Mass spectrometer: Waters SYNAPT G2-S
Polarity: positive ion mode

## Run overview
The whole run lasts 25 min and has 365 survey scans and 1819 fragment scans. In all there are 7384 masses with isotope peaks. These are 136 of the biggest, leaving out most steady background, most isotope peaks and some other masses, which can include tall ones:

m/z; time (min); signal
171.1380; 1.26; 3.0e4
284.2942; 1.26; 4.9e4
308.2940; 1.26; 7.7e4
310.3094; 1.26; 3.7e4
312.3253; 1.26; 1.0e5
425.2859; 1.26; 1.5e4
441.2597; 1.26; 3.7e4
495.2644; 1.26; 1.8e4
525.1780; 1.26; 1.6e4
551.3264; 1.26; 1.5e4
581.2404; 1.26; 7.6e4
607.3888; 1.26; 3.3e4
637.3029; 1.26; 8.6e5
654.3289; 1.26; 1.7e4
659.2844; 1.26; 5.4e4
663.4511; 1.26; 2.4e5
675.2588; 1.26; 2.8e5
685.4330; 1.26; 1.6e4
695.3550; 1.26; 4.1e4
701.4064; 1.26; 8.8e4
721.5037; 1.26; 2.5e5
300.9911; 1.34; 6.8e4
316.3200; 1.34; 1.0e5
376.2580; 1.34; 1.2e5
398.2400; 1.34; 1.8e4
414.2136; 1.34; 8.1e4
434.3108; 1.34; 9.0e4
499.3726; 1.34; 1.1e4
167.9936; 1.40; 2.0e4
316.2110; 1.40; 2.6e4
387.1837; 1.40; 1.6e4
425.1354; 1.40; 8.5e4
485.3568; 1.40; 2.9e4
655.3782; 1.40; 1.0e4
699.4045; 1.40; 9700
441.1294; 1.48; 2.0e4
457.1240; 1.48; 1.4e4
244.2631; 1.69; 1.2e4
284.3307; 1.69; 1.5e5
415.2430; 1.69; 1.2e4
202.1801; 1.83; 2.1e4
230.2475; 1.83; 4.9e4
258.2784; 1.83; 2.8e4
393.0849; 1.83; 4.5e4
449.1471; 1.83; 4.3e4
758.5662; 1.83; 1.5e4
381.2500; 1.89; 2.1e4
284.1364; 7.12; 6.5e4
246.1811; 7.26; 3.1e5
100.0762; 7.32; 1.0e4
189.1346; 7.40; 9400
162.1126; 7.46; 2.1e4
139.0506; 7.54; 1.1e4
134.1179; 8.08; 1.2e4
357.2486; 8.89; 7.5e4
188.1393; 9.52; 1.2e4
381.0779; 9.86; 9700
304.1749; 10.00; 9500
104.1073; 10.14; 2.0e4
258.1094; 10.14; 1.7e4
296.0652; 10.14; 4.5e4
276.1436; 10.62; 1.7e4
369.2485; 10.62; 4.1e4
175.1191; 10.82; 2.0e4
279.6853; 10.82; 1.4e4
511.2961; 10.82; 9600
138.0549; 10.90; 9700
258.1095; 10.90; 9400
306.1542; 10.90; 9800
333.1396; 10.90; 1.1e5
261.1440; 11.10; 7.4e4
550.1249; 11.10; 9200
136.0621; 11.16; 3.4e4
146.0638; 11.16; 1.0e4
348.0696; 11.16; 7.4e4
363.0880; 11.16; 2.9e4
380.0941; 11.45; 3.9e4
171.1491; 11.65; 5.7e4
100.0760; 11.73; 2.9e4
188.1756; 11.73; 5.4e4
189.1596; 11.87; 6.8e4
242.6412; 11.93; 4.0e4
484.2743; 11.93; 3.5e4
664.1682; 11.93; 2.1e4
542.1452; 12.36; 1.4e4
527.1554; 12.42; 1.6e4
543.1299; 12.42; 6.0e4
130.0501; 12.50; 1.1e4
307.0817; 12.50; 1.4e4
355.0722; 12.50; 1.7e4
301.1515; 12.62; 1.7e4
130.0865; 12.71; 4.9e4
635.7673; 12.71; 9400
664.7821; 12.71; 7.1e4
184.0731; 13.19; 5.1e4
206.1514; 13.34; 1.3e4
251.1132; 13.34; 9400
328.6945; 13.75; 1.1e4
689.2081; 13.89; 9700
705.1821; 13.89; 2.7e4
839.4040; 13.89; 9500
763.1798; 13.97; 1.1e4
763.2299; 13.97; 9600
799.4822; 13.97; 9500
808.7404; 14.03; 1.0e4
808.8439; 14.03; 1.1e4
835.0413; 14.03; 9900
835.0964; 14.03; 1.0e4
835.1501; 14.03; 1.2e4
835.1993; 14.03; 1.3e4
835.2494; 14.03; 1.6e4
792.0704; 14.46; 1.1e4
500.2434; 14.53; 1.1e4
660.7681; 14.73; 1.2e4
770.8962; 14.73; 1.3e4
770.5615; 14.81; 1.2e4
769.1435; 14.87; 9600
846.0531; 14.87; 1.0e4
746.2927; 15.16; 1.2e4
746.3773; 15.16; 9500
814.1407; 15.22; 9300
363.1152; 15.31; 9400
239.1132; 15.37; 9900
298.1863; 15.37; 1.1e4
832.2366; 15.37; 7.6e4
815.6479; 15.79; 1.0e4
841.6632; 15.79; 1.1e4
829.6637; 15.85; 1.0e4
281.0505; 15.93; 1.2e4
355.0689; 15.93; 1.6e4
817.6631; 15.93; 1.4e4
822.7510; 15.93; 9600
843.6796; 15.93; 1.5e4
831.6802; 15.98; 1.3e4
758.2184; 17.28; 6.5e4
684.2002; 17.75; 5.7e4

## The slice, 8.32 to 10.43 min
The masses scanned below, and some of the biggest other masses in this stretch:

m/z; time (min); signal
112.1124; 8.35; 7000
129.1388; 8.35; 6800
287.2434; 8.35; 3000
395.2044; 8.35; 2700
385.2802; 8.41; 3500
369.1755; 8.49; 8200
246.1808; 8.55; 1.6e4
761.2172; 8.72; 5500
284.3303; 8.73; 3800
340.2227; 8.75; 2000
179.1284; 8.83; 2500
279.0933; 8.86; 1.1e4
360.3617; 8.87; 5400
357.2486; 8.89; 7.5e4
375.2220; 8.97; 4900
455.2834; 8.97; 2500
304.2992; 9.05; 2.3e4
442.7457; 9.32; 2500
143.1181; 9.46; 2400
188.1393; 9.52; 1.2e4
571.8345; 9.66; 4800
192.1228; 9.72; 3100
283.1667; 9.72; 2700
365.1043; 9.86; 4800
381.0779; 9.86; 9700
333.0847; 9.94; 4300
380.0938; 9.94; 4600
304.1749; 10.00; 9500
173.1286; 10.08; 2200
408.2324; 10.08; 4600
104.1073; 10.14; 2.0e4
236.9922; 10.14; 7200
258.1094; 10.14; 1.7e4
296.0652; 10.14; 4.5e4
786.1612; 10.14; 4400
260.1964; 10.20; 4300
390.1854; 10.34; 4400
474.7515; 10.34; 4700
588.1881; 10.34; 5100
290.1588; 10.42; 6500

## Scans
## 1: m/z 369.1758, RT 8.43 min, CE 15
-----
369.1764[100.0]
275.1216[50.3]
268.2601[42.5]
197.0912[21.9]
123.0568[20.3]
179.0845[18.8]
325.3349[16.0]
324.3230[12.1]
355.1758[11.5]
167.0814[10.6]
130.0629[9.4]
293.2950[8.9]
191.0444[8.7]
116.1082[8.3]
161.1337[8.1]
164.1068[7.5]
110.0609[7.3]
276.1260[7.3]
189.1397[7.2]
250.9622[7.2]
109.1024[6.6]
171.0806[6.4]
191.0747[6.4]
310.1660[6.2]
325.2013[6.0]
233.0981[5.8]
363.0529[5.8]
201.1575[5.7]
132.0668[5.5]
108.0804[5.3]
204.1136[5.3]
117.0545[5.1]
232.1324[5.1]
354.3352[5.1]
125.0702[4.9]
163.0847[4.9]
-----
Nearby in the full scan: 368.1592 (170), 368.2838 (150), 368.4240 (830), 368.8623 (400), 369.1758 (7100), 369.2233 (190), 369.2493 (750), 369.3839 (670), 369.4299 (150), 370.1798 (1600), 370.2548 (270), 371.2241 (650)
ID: Low-mass fragments fit 167.0814 C8H11N2O2+, 164.1068 C10H14NO+, 117.0545 C5H9O3+, 108.0804 C7H10N+. No confident formula. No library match.

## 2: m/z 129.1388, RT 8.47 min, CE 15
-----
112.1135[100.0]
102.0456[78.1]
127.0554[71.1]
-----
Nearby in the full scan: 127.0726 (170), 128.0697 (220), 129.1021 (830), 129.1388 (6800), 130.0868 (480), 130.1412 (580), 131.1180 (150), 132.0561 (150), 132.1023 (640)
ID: Ion formula probably C7H17N2+. A better scan would help confirm this.

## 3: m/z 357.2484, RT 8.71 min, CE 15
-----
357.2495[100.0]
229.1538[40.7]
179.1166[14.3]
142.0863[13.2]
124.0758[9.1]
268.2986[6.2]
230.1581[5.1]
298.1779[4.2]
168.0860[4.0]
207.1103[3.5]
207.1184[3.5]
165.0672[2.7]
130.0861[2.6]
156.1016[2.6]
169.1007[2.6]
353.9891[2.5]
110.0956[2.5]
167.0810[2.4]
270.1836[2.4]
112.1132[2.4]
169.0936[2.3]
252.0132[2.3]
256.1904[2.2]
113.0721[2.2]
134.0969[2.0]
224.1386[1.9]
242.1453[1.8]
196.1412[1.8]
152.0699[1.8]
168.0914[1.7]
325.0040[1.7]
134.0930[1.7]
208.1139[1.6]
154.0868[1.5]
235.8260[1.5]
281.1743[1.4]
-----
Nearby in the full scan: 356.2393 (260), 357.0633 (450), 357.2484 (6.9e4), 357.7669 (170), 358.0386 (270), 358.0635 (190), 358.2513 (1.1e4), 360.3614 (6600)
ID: Ion formula probably C17H33N4O4+. Estimated probability 0.51.
Assigned peaks: 357.2495: precursor; 256.1904: C14H26NO3+; 229.1538: C11H21N2O3+; 224.1386: C11H18N3O2+; 169.1007: C13H13+; 167.0810: C8H11N2O2+; 156.1016: C8H14NO2+; 152.0699: C8H10NO2+; 142.0863: C7H12NO2+; 134.0969: C9H12N+; 134.0930: C4H12N3O2+; 130.0861: C6H12NO2+; 124.0758: C7H10NO+; 110.0956: C7H12N+

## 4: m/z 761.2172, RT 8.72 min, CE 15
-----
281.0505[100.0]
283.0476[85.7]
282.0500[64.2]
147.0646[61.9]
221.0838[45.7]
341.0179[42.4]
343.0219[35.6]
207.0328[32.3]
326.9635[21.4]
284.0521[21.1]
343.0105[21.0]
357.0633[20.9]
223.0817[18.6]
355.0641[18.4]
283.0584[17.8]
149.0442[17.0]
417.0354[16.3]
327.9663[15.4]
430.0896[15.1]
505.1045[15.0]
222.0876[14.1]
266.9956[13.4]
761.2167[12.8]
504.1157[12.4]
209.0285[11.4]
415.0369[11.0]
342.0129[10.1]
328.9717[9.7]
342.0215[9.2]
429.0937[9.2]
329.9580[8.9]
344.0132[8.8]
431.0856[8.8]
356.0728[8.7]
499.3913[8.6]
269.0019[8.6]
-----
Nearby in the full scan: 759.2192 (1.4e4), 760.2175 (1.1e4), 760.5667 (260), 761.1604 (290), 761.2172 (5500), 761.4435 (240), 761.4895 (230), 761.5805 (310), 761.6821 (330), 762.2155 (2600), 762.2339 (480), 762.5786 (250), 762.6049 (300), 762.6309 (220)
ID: Likely siloxane background ion. A better scan would help confirm this. Estimated probability 0.93. The spectrum may be mixed.

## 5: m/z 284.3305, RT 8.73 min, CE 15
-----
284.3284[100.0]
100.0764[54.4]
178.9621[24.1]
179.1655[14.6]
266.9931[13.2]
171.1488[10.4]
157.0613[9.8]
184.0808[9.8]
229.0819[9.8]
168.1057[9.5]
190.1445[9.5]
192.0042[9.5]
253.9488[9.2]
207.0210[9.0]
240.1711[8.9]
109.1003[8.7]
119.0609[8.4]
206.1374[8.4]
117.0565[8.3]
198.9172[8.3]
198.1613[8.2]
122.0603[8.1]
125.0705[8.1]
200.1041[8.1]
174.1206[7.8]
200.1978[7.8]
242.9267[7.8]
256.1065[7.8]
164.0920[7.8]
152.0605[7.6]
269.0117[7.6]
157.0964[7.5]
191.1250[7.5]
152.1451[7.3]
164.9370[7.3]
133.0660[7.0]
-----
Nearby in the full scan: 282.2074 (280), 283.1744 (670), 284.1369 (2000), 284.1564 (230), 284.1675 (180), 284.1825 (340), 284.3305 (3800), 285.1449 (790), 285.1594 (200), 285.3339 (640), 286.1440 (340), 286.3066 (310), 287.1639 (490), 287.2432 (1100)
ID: Ion formula probably C19H42N+. The spectrum may be mixed.

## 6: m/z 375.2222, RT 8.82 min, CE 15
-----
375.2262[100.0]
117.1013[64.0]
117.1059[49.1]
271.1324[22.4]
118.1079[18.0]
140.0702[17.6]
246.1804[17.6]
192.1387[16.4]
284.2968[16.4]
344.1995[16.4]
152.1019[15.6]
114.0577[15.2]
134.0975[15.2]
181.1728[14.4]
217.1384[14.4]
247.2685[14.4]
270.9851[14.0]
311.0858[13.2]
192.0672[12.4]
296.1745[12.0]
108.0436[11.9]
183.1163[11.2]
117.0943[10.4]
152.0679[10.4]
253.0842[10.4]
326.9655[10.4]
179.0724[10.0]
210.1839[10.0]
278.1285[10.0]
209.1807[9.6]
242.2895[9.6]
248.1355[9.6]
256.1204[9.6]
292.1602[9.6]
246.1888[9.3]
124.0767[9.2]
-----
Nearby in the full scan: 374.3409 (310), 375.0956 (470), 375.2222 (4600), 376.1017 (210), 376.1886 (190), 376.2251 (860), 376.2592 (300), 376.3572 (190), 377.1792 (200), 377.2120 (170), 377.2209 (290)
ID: Mass differences fit C5H7NO3 to 246.1804. Low-mass fragments fit 140.0702 C7H10NO2+. No confident formula. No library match.

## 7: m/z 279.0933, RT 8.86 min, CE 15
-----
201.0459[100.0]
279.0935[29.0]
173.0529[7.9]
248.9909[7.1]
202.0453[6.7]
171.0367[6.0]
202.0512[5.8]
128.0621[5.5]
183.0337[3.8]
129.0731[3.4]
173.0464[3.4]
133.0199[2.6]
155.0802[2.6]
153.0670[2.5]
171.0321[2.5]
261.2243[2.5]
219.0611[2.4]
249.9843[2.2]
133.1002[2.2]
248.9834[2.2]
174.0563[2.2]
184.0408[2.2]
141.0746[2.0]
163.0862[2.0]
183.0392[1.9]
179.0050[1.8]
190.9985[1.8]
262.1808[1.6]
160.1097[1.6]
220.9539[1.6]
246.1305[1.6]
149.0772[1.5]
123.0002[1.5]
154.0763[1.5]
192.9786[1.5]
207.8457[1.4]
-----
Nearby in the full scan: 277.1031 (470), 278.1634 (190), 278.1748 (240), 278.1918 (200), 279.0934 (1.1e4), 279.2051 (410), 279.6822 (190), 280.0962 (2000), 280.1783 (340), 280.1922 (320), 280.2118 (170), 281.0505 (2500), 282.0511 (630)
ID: [M+H]+ of C18H15OP; best candidate, uncertain: Triphenylphosphine oxide, O=P(c1ccccc1)(c1ccccc1)c1ccccc1. Estimated probability 0.69. Likely class: Benzene and substituted derivatives. A better scan would help confirm this.
Ranked candidates for C18H15OP [M+H]+: Triphenylphosphine oxide, O=P(c1ccccc1)(c1ccccc1)c1ccccc1 0.69; something else 0.31
Assigned peaks: 279.0935: precursor; 201.0459: C12H10OP+ loss of C6H6

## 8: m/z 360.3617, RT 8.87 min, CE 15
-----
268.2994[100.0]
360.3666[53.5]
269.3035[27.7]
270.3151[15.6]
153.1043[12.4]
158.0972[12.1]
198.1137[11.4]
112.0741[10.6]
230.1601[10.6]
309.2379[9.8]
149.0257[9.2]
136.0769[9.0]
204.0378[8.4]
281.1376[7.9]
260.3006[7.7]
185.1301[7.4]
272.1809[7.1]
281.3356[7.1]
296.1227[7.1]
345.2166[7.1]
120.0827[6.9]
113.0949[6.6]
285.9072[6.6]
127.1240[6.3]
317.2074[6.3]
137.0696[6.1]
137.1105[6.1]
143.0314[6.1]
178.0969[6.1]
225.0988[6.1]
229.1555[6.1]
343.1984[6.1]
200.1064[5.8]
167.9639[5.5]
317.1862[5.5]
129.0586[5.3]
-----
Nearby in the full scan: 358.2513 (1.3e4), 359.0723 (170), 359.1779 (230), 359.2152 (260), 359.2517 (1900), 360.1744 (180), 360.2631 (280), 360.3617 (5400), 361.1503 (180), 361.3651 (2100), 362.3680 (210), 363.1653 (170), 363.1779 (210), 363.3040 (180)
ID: [M]+ of C25H46N; a weak lead is Cetalkonium, CCCCCCCCCCCCCCCC[N+](C)(C)Cc1ccccc1 or something close to it. Estimated probability 0.56. Likely class: Benzene and substituted derivatives.
Assigned peaks: 360.3666: precursor; 270.3151: C18H40N+ loss of C7H6; 268.2994: C18H38N+ loss of C7H8

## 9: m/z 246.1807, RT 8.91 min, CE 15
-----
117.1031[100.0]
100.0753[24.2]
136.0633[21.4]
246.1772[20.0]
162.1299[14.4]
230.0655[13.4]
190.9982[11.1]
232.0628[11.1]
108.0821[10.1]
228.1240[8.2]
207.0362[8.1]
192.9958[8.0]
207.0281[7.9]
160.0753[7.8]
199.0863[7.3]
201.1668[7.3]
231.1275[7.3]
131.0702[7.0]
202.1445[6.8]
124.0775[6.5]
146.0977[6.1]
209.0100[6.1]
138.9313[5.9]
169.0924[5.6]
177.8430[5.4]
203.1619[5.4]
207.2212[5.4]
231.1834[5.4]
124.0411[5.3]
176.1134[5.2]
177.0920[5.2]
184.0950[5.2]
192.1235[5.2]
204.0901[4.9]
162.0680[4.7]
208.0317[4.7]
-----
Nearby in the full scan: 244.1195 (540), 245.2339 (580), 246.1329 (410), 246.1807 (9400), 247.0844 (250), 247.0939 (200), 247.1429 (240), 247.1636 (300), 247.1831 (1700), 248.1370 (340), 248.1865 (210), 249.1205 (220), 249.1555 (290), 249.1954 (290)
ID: Low-mass fragments fit 131.0702 C6H11O3+, 100.0753 C5H10NO+. No confident formula. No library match.

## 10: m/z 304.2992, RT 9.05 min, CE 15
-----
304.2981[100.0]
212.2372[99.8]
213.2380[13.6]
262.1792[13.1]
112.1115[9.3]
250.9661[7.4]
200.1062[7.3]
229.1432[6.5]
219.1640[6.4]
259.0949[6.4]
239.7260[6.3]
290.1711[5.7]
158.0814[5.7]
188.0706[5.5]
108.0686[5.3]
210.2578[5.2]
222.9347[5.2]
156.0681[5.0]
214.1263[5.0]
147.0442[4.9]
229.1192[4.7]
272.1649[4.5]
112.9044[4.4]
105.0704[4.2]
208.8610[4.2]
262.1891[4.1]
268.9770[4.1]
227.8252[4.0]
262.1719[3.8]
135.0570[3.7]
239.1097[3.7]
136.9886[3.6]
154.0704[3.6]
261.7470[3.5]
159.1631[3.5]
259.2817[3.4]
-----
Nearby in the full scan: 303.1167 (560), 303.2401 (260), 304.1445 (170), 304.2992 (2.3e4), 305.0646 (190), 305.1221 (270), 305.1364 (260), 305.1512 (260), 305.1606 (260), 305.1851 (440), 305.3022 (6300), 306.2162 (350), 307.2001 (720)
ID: Low-mass fragments fit 112.1115 C7H14N+. Ranked ion formulas (unconfirmed): C21H38N+ 0.18. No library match.

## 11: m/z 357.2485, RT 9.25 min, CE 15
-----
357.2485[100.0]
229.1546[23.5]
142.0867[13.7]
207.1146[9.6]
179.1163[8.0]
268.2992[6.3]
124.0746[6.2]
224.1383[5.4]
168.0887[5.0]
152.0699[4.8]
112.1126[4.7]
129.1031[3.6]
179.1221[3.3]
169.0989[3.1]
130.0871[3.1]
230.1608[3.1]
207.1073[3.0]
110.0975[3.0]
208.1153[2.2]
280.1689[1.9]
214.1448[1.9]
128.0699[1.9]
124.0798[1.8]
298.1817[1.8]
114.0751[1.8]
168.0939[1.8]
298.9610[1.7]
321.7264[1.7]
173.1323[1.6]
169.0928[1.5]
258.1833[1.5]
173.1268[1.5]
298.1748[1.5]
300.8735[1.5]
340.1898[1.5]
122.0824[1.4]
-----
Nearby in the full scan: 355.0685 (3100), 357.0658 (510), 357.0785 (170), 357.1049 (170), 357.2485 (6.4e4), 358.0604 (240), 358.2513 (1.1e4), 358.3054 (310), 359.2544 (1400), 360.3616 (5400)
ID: Low-mass fragments fit 142.0867 C7H12NO2+, 112.1126 C7H14N+. No confident formula. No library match.

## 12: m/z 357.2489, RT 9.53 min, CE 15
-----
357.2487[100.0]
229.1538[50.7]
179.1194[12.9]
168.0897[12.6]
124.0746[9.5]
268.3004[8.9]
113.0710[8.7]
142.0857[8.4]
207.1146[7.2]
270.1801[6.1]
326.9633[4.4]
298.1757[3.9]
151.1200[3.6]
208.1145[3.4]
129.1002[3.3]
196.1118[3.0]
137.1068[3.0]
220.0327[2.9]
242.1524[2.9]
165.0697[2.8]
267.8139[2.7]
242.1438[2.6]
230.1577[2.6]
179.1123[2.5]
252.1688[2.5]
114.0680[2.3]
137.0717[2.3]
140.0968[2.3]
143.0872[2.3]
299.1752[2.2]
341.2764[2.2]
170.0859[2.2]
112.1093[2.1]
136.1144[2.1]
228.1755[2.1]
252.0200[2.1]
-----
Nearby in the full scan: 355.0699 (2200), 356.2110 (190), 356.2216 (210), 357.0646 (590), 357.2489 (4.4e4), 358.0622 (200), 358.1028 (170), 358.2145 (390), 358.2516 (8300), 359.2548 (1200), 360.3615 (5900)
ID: Low-mass fragments fit 137.1068 C8H13N2+, 113.0710 C5H9N2O+. No confident formula. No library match.

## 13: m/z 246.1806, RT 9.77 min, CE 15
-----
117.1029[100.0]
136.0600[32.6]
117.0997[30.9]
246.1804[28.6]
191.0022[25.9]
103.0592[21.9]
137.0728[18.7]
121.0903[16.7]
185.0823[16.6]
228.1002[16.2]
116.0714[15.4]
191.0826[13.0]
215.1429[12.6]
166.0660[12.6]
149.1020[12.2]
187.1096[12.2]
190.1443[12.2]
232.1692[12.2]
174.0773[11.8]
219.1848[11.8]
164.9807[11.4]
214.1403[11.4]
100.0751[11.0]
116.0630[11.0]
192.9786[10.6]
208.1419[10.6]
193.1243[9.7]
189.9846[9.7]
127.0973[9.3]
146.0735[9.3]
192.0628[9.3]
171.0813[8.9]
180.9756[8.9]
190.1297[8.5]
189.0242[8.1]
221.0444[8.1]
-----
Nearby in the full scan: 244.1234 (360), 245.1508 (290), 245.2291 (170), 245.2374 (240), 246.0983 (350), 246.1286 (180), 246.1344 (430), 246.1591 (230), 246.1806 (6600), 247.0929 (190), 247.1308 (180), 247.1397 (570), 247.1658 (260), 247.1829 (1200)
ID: No confident formula. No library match.

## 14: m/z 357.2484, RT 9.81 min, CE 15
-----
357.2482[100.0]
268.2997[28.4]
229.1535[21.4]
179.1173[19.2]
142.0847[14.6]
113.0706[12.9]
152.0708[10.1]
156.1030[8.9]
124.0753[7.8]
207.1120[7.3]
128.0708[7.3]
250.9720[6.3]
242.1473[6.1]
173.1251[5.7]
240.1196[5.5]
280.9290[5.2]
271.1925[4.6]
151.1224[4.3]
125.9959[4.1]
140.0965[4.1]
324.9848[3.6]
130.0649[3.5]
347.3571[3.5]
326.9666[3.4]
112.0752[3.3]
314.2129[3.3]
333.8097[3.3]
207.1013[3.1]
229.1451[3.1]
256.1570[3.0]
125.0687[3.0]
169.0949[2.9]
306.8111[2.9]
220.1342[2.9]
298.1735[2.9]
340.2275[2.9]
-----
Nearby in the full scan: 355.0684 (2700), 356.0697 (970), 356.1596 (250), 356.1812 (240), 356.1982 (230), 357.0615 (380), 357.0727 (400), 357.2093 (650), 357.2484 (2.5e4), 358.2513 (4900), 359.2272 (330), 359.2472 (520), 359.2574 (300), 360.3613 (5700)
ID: Low-mass fragments fit 152.0708 C8H10NO2+, 130.0649 C9H8N+, 128.0708 C6H10NO2+, 124.0753 C7H10NO+, 113.0706 C5H9N2O+, 112.0752 C6H10NO+. No confident formula. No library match.

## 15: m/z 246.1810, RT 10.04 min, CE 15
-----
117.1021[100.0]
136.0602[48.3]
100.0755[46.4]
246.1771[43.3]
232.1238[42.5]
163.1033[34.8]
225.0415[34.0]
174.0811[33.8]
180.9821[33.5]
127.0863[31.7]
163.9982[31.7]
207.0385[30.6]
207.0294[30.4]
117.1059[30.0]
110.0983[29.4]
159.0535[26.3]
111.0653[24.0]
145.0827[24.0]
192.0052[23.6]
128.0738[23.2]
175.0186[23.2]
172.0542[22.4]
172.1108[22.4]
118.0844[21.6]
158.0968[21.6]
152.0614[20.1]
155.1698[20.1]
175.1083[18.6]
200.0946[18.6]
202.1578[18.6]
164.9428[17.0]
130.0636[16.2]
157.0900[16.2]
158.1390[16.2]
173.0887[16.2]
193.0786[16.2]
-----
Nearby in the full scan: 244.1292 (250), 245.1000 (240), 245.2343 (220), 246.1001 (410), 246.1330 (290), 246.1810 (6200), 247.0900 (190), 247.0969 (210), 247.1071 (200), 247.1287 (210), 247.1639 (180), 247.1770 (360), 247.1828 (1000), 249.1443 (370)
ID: Ion formula probably C11H24N3O3+. Another ion of the same compound would help confirm this. Some main peaks are unassigned, so the spectrum may be mixed.

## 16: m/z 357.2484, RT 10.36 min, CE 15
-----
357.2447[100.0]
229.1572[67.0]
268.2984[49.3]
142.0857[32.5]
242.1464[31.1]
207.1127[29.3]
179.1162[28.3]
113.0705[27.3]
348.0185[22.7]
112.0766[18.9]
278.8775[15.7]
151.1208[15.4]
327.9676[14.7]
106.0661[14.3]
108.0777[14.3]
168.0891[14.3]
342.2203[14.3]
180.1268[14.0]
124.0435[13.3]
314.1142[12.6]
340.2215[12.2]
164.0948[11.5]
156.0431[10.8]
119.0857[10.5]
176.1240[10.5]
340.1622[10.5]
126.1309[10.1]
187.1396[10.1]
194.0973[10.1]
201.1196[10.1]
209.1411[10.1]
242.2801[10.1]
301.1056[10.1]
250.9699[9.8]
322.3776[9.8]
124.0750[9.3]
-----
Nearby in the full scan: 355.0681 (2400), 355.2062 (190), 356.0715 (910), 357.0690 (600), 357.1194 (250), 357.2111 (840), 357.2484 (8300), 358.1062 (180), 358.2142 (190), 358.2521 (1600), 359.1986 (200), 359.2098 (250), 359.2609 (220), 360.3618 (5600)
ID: Low-mass fragments fit 119.0857 C9H11+, 113.0705 C5H9N2O+. No confident formula. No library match.

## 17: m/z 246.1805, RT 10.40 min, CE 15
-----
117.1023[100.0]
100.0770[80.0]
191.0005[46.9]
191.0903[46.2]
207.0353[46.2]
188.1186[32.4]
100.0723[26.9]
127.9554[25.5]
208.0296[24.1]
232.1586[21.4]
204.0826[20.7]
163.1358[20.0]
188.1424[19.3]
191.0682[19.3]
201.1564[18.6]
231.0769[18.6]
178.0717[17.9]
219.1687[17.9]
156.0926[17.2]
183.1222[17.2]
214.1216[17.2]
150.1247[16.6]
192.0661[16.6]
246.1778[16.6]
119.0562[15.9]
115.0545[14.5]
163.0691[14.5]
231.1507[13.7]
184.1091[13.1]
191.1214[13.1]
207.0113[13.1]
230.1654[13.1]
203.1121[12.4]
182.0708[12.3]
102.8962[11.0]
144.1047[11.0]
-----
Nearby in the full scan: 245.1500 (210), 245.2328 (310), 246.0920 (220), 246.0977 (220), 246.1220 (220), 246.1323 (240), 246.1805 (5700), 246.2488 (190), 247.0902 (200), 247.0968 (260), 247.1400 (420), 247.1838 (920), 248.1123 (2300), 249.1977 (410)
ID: Ion formula probably C11H24N3O3+. Another ion of the same compound would help confirm this. Some main peaks are unassigned, so the spectrum may be mixed.

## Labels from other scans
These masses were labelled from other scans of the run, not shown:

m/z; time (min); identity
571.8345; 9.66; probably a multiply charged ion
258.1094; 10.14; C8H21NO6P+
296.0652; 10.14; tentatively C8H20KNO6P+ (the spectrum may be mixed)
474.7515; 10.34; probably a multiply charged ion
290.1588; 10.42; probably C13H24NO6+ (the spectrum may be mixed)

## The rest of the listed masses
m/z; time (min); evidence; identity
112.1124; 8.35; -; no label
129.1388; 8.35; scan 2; tentatively C7H17N2+
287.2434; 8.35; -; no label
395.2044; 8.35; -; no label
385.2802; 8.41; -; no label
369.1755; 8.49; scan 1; no label
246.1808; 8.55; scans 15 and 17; tentatively C11H24N3O3+ (the spectrum may be mixed)
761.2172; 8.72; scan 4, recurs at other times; probably a siloxane background ion (perhaps background, or a peak's tail)
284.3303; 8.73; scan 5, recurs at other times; tentatively C19H42N+ (the spectrum may be mixed) (perhaps background, or a peak's tail)
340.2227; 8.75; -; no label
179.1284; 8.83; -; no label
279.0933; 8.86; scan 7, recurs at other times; tentatively Triphenylphosphine oxide, C18H15OP [M+H]+, usually a lab contaminant (perhaps background, or a peak's tail)
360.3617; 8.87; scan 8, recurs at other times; tentatively Cetalkonium or an isomer, C25H46N [M]+, usually a lab contaminant (perhaps background, or a peak's tail)
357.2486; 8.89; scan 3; tentatively C17H33N4O4+
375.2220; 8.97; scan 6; no label
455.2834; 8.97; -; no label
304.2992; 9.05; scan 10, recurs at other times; no label (perhaps background, or a peak's tail)
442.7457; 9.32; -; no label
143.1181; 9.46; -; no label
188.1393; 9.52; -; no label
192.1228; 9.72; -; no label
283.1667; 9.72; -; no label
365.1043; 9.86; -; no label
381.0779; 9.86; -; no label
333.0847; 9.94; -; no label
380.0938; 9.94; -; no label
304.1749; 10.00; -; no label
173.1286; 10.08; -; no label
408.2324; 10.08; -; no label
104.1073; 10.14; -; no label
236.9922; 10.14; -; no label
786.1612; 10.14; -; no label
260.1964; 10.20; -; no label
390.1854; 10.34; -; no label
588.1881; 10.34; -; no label